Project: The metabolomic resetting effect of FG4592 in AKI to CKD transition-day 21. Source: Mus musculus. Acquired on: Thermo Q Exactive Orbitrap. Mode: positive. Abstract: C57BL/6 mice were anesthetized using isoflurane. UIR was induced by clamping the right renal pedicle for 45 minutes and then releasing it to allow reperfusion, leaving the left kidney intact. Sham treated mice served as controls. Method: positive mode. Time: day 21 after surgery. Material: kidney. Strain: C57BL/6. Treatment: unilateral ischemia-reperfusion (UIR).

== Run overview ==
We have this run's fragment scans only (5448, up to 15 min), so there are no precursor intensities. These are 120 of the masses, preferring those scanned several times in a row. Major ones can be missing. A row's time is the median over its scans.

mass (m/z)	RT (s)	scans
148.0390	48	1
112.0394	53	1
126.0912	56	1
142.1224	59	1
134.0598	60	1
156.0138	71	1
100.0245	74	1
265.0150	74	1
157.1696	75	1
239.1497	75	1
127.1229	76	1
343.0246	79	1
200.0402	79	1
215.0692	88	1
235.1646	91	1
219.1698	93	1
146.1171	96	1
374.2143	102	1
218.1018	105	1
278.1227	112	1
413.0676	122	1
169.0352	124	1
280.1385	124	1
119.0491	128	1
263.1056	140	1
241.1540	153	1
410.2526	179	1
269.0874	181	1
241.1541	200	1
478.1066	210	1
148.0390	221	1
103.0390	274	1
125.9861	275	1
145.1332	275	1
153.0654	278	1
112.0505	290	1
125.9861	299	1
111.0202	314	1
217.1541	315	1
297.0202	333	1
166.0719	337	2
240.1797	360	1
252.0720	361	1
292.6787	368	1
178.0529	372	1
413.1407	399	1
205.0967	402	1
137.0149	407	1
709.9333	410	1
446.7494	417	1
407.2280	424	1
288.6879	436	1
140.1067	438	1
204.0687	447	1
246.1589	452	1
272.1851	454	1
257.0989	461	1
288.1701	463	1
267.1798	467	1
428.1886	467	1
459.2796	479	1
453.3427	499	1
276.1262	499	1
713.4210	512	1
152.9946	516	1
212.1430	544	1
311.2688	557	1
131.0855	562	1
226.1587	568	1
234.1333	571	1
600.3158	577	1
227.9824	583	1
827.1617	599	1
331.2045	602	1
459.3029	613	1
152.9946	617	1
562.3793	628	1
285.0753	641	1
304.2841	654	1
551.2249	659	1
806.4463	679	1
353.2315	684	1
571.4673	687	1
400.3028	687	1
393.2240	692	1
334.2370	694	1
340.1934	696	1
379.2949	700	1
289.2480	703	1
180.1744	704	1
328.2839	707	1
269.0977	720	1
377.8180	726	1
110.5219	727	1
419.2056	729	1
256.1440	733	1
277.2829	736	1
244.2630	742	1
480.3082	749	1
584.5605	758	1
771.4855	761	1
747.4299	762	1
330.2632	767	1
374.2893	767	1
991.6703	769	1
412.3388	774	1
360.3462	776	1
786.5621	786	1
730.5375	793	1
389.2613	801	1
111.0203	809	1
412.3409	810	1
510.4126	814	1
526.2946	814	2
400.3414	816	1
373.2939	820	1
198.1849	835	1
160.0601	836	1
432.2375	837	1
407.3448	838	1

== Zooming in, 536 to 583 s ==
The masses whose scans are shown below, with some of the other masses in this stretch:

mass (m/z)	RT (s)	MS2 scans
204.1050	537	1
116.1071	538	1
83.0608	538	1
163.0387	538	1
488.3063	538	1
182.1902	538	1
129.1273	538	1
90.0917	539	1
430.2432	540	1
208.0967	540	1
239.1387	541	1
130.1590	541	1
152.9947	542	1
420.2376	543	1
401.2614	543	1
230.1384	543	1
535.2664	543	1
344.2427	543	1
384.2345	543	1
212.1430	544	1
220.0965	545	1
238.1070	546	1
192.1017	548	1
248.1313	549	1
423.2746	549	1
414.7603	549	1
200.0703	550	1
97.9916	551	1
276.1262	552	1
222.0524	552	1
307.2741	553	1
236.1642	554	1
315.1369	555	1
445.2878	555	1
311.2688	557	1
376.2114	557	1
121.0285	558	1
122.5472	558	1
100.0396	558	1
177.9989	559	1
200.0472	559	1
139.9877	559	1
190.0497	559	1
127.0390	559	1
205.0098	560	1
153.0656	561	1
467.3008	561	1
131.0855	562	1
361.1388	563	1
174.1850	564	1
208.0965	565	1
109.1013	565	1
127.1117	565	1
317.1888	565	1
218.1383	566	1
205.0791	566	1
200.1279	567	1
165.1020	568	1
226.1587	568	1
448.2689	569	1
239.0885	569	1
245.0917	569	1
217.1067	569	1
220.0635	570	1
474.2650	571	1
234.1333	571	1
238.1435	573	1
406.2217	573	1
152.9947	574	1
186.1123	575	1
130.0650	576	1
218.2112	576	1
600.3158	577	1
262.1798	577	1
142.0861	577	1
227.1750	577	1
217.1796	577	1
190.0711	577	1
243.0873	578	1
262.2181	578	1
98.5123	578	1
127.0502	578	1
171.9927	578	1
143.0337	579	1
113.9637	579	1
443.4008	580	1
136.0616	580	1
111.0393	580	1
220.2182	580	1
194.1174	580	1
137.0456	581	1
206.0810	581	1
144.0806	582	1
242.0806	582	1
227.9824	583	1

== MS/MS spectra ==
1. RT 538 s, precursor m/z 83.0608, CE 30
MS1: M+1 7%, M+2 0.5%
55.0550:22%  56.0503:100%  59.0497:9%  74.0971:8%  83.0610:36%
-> Precursor loses HCN to 56.0503.

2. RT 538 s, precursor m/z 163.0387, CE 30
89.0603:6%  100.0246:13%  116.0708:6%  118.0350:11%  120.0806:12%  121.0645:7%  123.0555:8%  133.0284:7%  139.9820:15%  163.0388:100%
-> Precursor loses CH2O to 133.0284. Fragments with one fitting formula: 116.0708 C5H10NO2+, 89.0603 C4H9O2+. Often a marker: 89.0603 (polyethylene glycol unit); isomers are possible. The spectrum may be mixed.

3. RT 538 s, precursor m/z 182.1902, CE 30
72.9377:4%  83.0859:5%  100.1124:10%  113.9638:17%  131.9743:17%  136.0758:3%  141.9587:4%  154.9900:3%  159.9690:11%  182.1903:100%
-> Best ion formula, uncertain: C12H24N+. The spectrum may be mixed.

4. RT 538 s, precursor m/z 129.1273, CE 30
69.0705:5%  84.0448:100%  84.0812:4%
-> Best ion formula, uncertain: C8H17O+. Another ion of the same compound would help confirm this. Much of the strong signal is not assigned to this ion. The spectrum may be mixed.

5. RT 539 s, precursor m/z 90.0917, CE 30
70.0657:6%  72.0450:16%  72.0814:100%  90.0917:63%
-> Likely Dimethylethanolamine, CN(C)CCO (C4H11NO, [M+H]+). Estimated probability 0.76. Class: Organonitrogen compounds. The spectrum may be mixed.
Peaks: 90.0917 = precursor | 72.0814 = C4H10N+ (loss of H2O)
Chance of each structure for C4H11NO [M+H]+: Dimethylethanolamine, CN(C)CCO 76% | other 24%

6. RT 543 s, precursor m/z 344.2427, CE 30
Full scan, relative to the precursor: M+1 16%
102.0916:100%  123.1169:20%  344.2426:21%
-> C18H34NO5+; most likely C18H33NO5 as [M+H]+. No structure assigned. Estimated probability 0.96.
Peaks: 344.2426 = precursor | 123.1169 = C9H15+ | 102.0916 = C5H12NO+
Chance of each structure for C18H33NO5 [M+H]+: CCCOC(=O)CCC(=O)OC1CC(C)(C)N(CCO)C(C)(C)C1 (in silico) 7% | CC(C)OC(=O)CCC(=O)OC1CC(C)(C)N(CCO)C(C)(C)C1 (in silico) 4% | other 89%

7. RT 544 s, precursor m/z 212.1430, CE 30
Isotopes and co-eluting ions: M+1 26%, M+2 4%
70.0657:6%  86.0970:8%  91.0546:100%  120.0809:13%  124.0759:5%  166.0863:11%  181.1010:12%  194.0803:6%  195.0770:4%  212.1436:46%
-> C15H18N+; most likely C15H17N as [M+H]+. No structure assigned. Estimated probability 0.95. Class: Benzene and substituted derivatives.
Peaks: 212.1436 = precursor | 181.1010 = C14H13+ (loss of CH5N) | 120.0809 = C8H10N+ (loss of C7H8) | 91.0546 = C7H7+ | 86.0970 = C5H12N+ | 70.0657 = C4H8N+
Chance of each structure for C15H17N [M+H]+: dibemethine, CN(Cc1ccccc1)Cc1ccccc1 44% | other 56%

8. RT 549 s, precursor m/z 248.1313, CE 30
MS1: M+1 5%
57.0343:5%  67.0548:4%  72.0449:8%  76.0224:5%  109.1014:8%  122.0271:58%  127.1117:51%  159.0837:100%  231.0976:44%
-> C11H22NO3S+; most likely C11H21NO3S as [M+H]+. No structure assigned. Estimated probability 0.96. Class: Carboxylic acids and derivatives.
Peaks: 159.0837 = C8H15OS+ (loss of C3H7NO2) | 127.1117 = C8H15O+ | 122.0271 = C3H8NO2S+ | 109.1014 = C8H13+ | 76.0224 = C2H6NS+ | 72.0449 = C3H6NO+ | 67.0548 = C5H7+ | 57.0343 = C3H5O+
Chance of each structure for C11H21NO3S [M+H]+: CCCCCC(=O)CCSCC(N)C(=O)O (in silico) 10% | other 90%

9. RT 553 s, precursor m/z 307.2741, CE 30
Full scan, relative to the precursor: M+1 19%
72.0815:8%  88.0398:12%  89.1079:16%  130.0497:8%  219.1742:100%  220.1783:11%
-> C19H35N2O+; most likely C19H34N2O as [M+H]+. No structure assigned. Estimated probability 0.99. Class: Benzene and substituted derivatives.
Peaks: 219.1742 = C15H23O+ (loss of C4H12N2) | 89.1079 = C4H13N2+ | 72.0815 = C4H10N+
Chance of each structure for C19H34N2O [M+H]+: CN(C)CCNCc1cc(C(C)(C)C)c(O)c(C(C)(C)C)c1 22% | CC(C)(C)c1cc(CNCCCCN)cc(C(C)(C)C)c1O (in silico) 10% | other 68%

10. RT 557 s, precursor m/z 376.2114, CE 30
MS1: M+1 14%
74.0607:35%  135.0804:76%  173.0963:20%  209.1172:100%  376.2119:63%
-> Ion formula C21H30NO5+; adduct and structure open. Estimated probability 1.00. Class: Benzene and substituted derivatives.
Peaks: 376.2119 = precursor | 209.1172 = C12H17O3+ | 173.0963 = C12H13O+ | 135.0804 = C9H11O+ | 74.0607 = C3H8NO+

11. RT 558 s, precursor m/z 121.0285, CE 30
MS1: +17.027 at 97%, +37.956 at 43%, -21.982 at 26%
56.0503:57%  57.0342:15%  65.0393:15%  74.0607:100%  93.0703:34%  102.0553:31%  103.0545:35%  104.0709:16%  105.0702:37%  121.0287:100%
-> Best ion formula, uncertain: C7H5O2+. This spectrum alone may not be enough to confirm it.

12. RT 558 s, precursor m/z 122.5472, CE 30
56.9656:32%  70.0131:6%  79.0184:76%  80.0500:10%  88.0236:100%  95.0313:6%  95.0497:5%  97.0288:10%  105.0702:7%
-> No confident match or formula. The spectrum may be mixed.

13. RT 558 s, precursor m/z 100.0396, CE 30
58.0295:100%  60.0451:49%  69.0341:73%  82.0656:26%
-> C4H6NO2+; most likely C4H5NO2 as [M+H]+. No structure assigned. Estimated probability 0.81. The spectrum may be mixed.
Peaks: 58.0295 = C2H4NO+ (loss of C2H2O)

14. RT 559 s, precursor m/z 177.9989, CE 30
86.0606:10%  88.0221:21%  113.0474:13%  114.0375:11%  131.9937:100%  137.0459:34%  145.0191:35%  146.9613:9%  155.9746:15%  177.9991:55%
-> Best ion formula, uncertain: C5H8NO2S2+. This spectrum alone may not be enough to confirm it. Estimated probability 0.83.
Peaks: 177.9991 = precursor | 131.9937 = C4H6NS2+ (loss of CH2O2) | 114.0375 = C5H8NS+ (loss of O2S) | 88.0221 = C3H6NS+ (loss of C2H2O2S) | 86.0606 = C4H8NO+ (loss of COS2)
Chance of each structure for C5H7NO2S2 [M+H]+: CSC1=NC(C(=O)O)CS1 (in silico) 11% | other 89%

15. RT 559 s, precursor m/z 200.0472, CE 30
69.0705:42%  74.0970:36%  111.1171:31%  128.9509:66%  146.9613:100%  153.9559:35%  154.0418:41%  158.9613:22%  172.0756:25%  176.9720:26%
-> C9H11ClNO2+; most likely C9H10ClNO2 as [M+H]+. No structure assigned. Much of the strong signal is not assigned to this ion. The spectrum may be mixed.

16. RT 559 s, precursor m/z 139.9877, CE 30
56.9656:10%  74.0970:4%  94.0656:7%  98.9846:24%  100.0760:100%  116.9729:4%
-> No annotation. The spectrum may be mixed.

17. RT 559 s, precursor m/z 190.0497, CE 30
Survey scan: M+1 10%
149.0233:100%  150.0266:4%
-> Best ion formula, uncertain: C10H8NO3+. Estimated probability 0.57.
Peaks: 149.0233 = C8H5O3+ (loss of C2H3N)

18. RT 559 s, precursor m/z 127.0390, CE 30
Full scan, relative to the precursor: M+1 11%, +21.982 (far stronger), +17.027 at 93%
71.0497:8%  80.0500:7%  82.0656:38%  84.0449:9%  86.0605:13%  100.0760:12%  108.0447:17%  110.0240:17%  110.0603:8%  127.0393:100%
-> Fragments with one fitting formula: 71.0497 C4H7O+.

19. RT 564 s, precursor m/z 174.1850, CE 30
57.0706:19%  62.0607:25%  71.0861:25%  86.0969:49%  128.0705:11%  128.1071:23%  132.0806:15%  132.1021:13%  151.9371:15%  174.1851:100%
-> C10H24NO+; most likely C10H23NO as [M+H]+. No structure assigned. Estimated probability 0.97.
Peaks: 174.1851 = precursor | 86.0969 = C5H12N+ (loss of C5H12O) | 71.0861 = C5H11+ | 62.0607 = C2H8NO+ | 57.0706 = C4H9+
Chance of each structure for C10H23NO [M+H]+: 2-(octan-3-ylamino)ethanol, CCCCCC(CC)NCCO 19% | other 81%

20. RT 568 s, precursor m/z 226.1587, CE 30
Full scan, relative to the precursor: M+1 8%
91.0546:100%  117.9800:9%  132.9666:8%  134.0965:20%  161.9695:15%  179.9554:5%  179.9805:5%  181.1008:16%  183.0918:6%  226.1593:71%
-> Ion formula C16H20N+; adduct and structure open. Estimated probability 1.00.
Peaks: 226.1593 = precursor | 181.1008 = C14H13+ (loss of C2H7N) | 134.0965 = C9H12N+ (loss of C7H8) | 91.0546 = C7H7+

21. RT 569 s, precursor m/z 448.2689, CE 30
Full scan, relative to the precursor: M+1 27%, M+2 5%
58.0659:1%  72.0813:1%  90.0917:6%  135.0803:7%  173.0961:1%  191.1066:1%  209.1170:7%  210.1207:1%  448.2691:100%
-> Best ion formula, uncertain: C25H38NO6+. Estimated probability 0.85. Class: Benzene and substituted derivatives.
Peaks: 448.2691 = precursor | 209.1170 = C12H17O3+ | 191.1066 = C12H15O2+ | 173.0961 = C12H13O+ | 135.0803 = C9H11O+ | 90.0917 = C4H12NO+ | 72.0813 = C4H10N+ | 58.0659 = C3H8N+

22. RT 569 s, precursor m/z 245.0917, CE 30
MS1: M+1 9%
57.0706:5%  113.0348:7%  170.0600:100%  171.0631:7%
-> C13H13N2O3+; most likely C13H12N2O3 as [M+H]+. No structure assigned. Estimated probability 0.95. Class: Carboxylic acids and derivatives.
Peaks: 170.0600 = C11H8NO+ (loss of C2H5NO2) | 113.0348 = C4H5N2O2+
Chance of each structure for C13H12N2O3 [M+H]+: 2-[3-(1H-indol-2-yl)prop-2-enoylamino]acetic acid, O=C(O)CNC(=O)C=Cc1cc2ccccc2[nH]1 29% | Indolyl-3-acryloylglycine, O=C(O)CNC(=O)C=Cc1c[nH]c2ccccc12 22% | other 49%

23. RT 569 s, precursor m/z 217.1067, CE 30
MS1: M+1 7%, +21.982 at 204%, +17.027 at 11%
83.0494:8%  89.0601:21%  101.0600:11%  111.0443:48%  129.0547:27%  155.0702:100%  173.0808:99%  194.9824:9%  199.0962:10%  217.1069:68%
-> Ion formula C10H17O5+; adduct and structure open. Estimated probability 0.99.
Peaks: 217.1069 = precursor | 199.0962 = C10H15O4+ (loss of H2O) | 173.0808 = C8H13O4+ (loss of C2H4O) | 155.0702 = C8H11O3+ (loss of C2H6O2) | 129.0547 = C6H9O3+ (loss of C4H8O2) | 111.0443 = C6H7O2+ | 101.0600 = C5H9O2+ | 89.0601 = C4H9O2+ | 83.0494 = C5H7O+

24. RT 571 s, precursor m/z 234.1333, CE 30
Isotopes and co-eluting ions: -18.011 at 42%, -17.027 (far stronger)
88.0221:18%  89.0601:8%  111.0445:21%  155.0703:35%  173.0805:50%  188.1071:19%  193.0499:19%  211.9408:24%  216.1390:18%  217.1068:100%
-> Ion formula C10H20NO5+; adduct and structure open. Estimated probability 1.00.
Peaks: 217.1068 = C10H17O5+ (loss of NH3) | 173.0805 = C8H13O4+ (loss of C2H7NO) | 155.0703 = C8H11O3+ | 111.0445 = C6H7O2+ | 89.0601 = C4H9O2+

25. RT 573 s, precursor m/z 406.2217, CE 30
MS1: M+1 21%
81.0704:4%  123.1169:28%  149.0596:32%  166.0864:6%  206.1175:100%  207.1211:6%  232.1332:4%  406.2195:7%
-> Best ion formula, uncertain: C22H32NO6+. Estimated probability 0.77.
Peaks: 406.2195 = precursor | 232.1332 = C14H18NO2+ | 206.1175 = C12H16NO2+ | 166.0864 = C9H12NO2+ | 149.0596 = C9H9O2+ | 123.1169 = C9H15+ | 81.0704 = C6H9+

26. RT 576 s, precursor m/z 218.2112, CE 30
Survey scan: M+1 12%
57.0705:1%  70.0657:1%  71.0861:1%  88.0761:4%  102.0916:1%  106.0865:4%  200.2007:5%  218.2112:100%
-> Ion formula C12H28NO2+; adduct and structure open. Estimated probability 1.00. Class: Organonitrogen compounds.
Peaks: 218.2112 = precursor | 200.2007 = C12H26NO+ (loss of H2O) | 106.0865 = C4H12NO2+ | 102.0916 = C5H12NO+ | 88.0761 = C4H10NO+ | 71.0861 = C5H11+ | 70.0657 = C4H8N+ | 57.0705 = C4H9+

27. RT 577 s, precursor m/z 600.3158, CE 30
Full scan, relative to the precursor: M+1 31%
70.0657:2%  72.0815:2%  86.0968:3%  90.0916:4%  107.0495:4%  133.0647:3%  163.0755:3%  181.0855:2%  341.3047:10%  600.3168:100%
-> Fragments with one fitting formula: 107.0495 C7H7O+, 90.0916 C4H12NO+, 86.0968 C5H12N+, 72.0815 C4H10N+, 70.0657 C4H8N+. Often a marker: 86.0968 (leucine or isoleucine immonium), 70.0657 (proline immonium); isomers are possible.

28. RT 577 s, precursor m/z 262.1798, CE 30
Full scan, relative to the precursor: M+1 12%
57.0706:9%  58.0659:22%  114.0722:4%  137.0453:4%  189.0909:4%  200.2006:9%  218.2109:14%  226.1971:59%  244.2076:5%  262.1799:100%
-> Ion formula C16H24NO2+; adduct and structure open. A better scan would help confirm this.

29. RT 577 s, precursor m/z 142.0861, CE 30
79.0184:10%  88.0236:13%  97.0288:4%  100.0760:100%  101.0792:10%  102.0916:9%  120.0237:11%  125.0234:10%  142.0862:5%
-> C7H12NO2+; most likely C7H11NO2 as [M+H]+. No structure assigned. Estimated probability 0.80. The spectrum may be mixed.
Peaks: 142.0862 = precursor | 100.0760 = C5H10NO+ (loss of C2H2O) | 97.0288 = C5H5O2+ (loss of C2H7N) | 79.0184 = C5H3O+

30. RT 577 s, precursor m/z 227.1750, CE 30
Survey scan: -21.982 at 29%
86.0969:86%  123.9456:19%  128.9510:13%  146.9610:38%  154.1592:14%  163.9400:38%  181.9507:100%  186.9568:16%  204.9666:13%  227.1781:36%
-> C12H23N2O2+; most likely C12H22N2O2 as [M+H]+. No structure assigned. Much of the strong signal is not assigned to this ion.

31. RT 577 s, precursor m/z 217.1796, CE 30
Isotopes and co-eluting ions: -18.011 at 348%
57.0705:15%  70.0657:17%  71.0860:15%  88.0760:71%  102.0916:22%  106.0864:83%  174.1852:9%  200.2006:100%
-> Fragments with one fitting formula: 71.0860 C5H11+, 57.0705 C4H9+.

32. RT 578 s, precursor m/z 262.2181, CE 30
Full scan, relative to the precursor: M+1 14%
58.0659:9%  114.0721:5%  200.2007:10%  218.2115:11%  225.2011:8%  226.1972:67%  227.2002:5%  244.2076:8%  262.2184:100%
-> Precursor loses H2O to 244.2076, 2 H2O to 226.1972.

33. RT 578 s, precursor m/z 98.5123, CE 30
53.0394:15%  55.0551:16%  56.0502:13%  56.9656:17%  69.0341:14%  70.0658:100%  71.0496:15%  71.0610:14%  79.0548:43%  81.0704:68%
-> Not annotated. The spectrum may be mixed.

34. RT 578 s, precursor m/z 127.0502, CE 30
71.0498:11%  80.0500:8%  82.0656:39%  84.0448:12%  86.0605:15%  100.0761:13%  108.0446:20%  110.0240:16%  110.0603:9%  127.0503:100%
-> C5H7N2O2+; most likely C5H6N2O2 as [M+H]+. No structure assigned. The spectrum may be mixed.

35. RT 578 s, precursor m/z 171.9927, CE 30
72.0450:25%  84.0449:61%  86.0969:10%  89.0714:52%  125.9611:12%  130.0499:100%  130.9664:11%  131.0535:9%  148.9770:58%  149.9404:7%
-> No annotation.

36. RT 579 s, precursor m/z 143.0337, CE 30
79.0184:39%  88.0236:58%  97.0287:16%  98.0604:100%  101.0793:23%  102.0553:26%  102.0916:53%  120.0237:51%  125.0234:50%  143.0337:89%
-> Precursor loses H2O to 125.0234, CH2O2 + H2O to 79.0184. Fragments with one fitting formula: 125.0234 C6H5O3+, 97.0287 C5H5O2+, 79.0184 C5H3O+. The spectrum may be mixed.

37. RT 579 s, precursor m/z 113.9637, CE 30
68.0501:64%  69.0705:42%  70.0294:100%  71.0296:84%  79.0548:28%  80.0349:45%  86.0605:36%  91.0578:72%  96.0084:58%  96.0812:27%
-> Unassigned. The spectrum may be mixed.

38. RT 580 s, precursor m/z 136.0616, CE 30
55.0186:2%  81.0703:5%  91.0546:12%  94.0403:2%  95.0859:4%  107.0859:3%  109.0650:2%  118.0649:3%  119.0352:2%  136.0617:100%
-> Best ion formula, uncertain: C5H6N5+.

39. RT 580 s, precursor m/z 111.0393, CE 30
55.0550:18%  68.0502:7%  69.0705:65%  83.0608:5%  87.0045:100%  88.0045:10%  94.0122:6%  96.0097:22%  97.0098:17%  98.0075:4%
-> Unknown. The spectrum may be mixed.

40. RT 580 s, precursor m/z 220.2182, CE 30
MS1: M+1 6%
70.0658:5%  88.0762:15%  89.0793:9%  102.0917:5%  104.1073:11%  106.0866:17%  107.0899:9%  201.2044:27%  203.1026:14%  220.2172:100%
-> No annotation.

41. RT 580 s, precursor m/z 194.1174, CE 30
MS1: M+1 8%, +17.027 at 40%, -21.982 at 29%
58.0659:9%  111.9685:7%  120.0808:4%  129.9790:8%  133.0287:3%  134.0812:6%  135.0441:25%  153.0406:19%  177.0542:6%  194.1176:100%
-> Best ion formula, uncertain: C11H16NO2+.

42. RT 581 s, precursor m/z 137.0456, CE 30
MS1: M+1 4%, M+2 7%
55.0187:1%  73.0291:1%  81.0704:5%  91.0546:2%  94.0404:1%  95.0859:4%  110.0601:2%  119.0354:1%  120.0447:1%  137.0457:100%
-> Ion formula C5H5N4O+; adduct and structure open.

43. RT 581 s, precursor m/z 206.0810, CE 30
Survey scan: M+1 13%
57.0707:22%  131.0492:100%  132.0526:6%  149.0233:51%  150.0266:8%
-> Ion formula C11H12NO3+; adduct and structure open. Estimated probability 1.00.
Peaks: 149.0233 = C8H5O3+ (loss of C3H7N) | 131.0492 = C9H7O+ (loss of C2H5NO2)

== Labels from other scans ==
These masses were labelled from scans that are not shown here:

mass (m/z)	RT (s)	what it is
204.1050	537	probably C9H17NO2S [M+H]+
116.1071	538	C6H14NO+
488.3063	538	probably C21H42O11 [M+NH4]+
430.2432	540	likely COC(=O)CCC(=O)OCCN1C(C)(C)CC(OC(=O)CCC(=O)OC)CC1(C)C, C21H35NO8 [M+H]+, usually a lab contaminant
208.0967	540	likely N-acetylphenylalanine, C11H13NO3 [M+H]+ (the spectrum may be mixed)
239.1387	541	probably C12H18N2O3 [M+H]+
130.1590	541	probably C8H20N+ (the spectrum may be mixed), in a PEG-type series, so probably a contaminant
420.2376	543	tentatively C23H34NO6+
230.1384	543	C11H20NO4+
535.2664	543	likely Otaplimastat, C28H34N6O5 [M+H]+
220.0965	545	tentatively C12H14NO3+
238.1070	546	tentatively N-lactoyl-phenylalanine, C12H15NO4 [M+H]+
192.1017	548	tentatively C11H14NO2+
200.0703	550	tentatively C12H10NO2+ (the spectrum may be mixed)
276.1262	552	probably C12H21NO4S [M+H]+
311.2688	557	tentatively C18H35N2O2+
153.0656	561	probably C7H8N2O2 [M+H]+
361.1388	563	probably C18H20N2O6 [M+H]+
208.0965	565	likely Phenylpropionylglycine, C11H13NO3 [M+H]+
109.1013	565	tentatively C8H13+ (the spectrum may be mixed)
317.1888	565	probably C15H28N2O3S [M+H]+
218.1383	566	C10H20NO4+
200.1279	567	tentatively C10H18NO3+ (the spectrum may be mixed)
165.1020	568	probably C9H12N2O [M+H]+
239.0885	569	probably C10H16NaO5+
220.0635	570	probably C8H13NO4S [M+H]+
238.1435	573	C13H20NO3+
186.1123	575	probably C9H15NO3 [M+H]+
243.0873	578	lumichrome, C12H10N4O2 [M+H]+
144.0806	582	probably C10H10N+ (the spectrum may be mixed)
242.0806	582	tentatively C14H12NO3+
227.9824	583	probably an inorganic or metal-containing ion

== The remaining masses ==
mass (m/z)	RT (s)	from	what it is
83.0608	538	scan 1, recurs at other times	no label (perhaps background, or a peak's tail)
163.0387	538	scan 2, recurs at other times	no label (perhaps background, or a peak's tail)
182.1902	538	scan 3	tentatively C12H24N+ (the spectrum may be mixed)
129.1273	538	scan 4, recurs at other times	tentatively C8H17O+ (the spectrum may be mixed) (perhaps background, or a peak's tail)
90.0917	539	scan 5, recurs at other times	likely Dimethylethanolamine, C4H11NO [M+H]+ (the spectrum may be mixed) (perhaps background, or a peak's tail)
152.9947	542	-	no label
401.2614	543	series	probably an ethoxylated polymer, in a series with steps of C2H4O
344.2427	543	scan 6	probably C18H33NO5 [M+H]+
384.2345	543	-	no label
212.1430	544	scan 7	probably C15H17N [M+H]+
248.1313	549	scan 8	probably C11H21NO3S [M+H]+
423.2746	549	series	probably an ethoxylated polymer, in a series with steps of C2H4O
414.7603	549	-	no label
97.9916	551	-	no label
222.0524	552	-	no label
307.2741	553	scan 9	probably C19H34N2O [M+H]+
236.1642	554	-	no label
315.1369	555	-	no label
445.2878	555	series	probably an ethoxylated polymer, in a series with steps of C2H4O
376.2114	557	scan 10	C21H30NO5+
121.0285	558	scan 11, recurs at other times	tentatively C7H5O2+ (perhaps background, or a peak's tail)
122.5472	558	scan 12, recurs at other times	no label (perhaps background, or a peak's tail)
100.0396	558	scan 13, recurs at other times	probably C4H5NO2 [M+H]+ (the spectrum may be mixed) (perhaps background, or a peak's tail)
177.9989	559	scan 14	tentatively C5H8NO2S2+
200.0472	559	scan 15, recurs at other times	probably C9H10ClNO2 [M+H]+ (the spectrum may be mixed) (perhaps background, or a peak's tail)
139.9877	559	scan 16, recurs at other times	no label (perhaps background, or a peak's tail)
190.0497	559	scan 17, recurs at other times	tentatively C10H8NO3+ (perhaps background, or a peak's tail)
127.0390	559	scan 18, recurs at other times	no label (perhaps background, or a peak's tail)
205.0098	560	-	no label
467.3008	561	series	probably an ethoxylated polymer, in a series with steps of C2H4O
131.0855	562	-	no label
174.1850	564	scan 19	probably C10H23NO [M+H]+, in a PEG-type series, so probably a contaminant
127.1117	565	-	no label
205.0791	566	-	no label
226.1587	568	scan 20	C16H20N+
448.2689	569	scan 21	tentatively C25H38NO6+
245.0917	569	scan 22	probably C13H12N2O3 [M+H]+
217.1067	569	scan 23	C10H17O5+
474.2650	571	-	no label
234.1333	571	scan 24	C10H20NO5+
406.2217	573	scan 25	tentatively C22H32NO6+
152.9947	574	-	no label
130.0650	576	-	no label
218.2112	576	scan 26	C12H28NO2+, in a PEG-type series, so probably a contaminant
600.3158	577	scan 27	no label
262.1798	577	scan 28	probably C16H24NO2+
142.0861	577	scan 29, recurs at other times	probably C7H11NO2 [M+H]+ (the spectrum may be mixed) (perhaps background, or a peak's tail)
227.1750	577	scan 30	probably C12H22N2O2 [M+H]+ (the spectrum may be mixed)
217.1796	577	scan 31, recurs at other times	no label (perhaps background, or a peak's tail)
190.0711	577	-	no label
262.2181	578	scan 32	no label
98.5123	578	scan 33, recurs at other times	no label (perhaps background, or a peak's tail)
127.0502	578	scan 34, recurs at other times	probably C5H6N2O2 [M+H]+ (the spectrum may be mixed) (perhaps background, or a peak's tail)
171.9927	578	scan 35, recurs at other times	no label (perhaps background, or a peak's tail)
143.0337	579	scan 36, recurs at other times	no label (perhaps background, or a peak's tail)
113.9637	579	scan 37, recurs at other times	no label (perhaps background, or a peak's tail)
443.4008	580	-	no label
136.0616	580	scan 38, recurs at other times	tentatively C5H6N5+ (perhaps background, or a peak's tail)
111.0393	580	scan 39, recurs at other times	no label (perhaps background, or a peak's tail)
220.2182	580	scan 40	no label
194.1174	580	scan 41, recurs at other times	tentatively C11H16NO2+ (perhaps background, or a peak's tail)
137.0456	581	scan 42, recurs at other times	probably C5H5N4O+ (perhaps background, or a peak's tail)
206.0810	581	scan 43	C11H12NO3+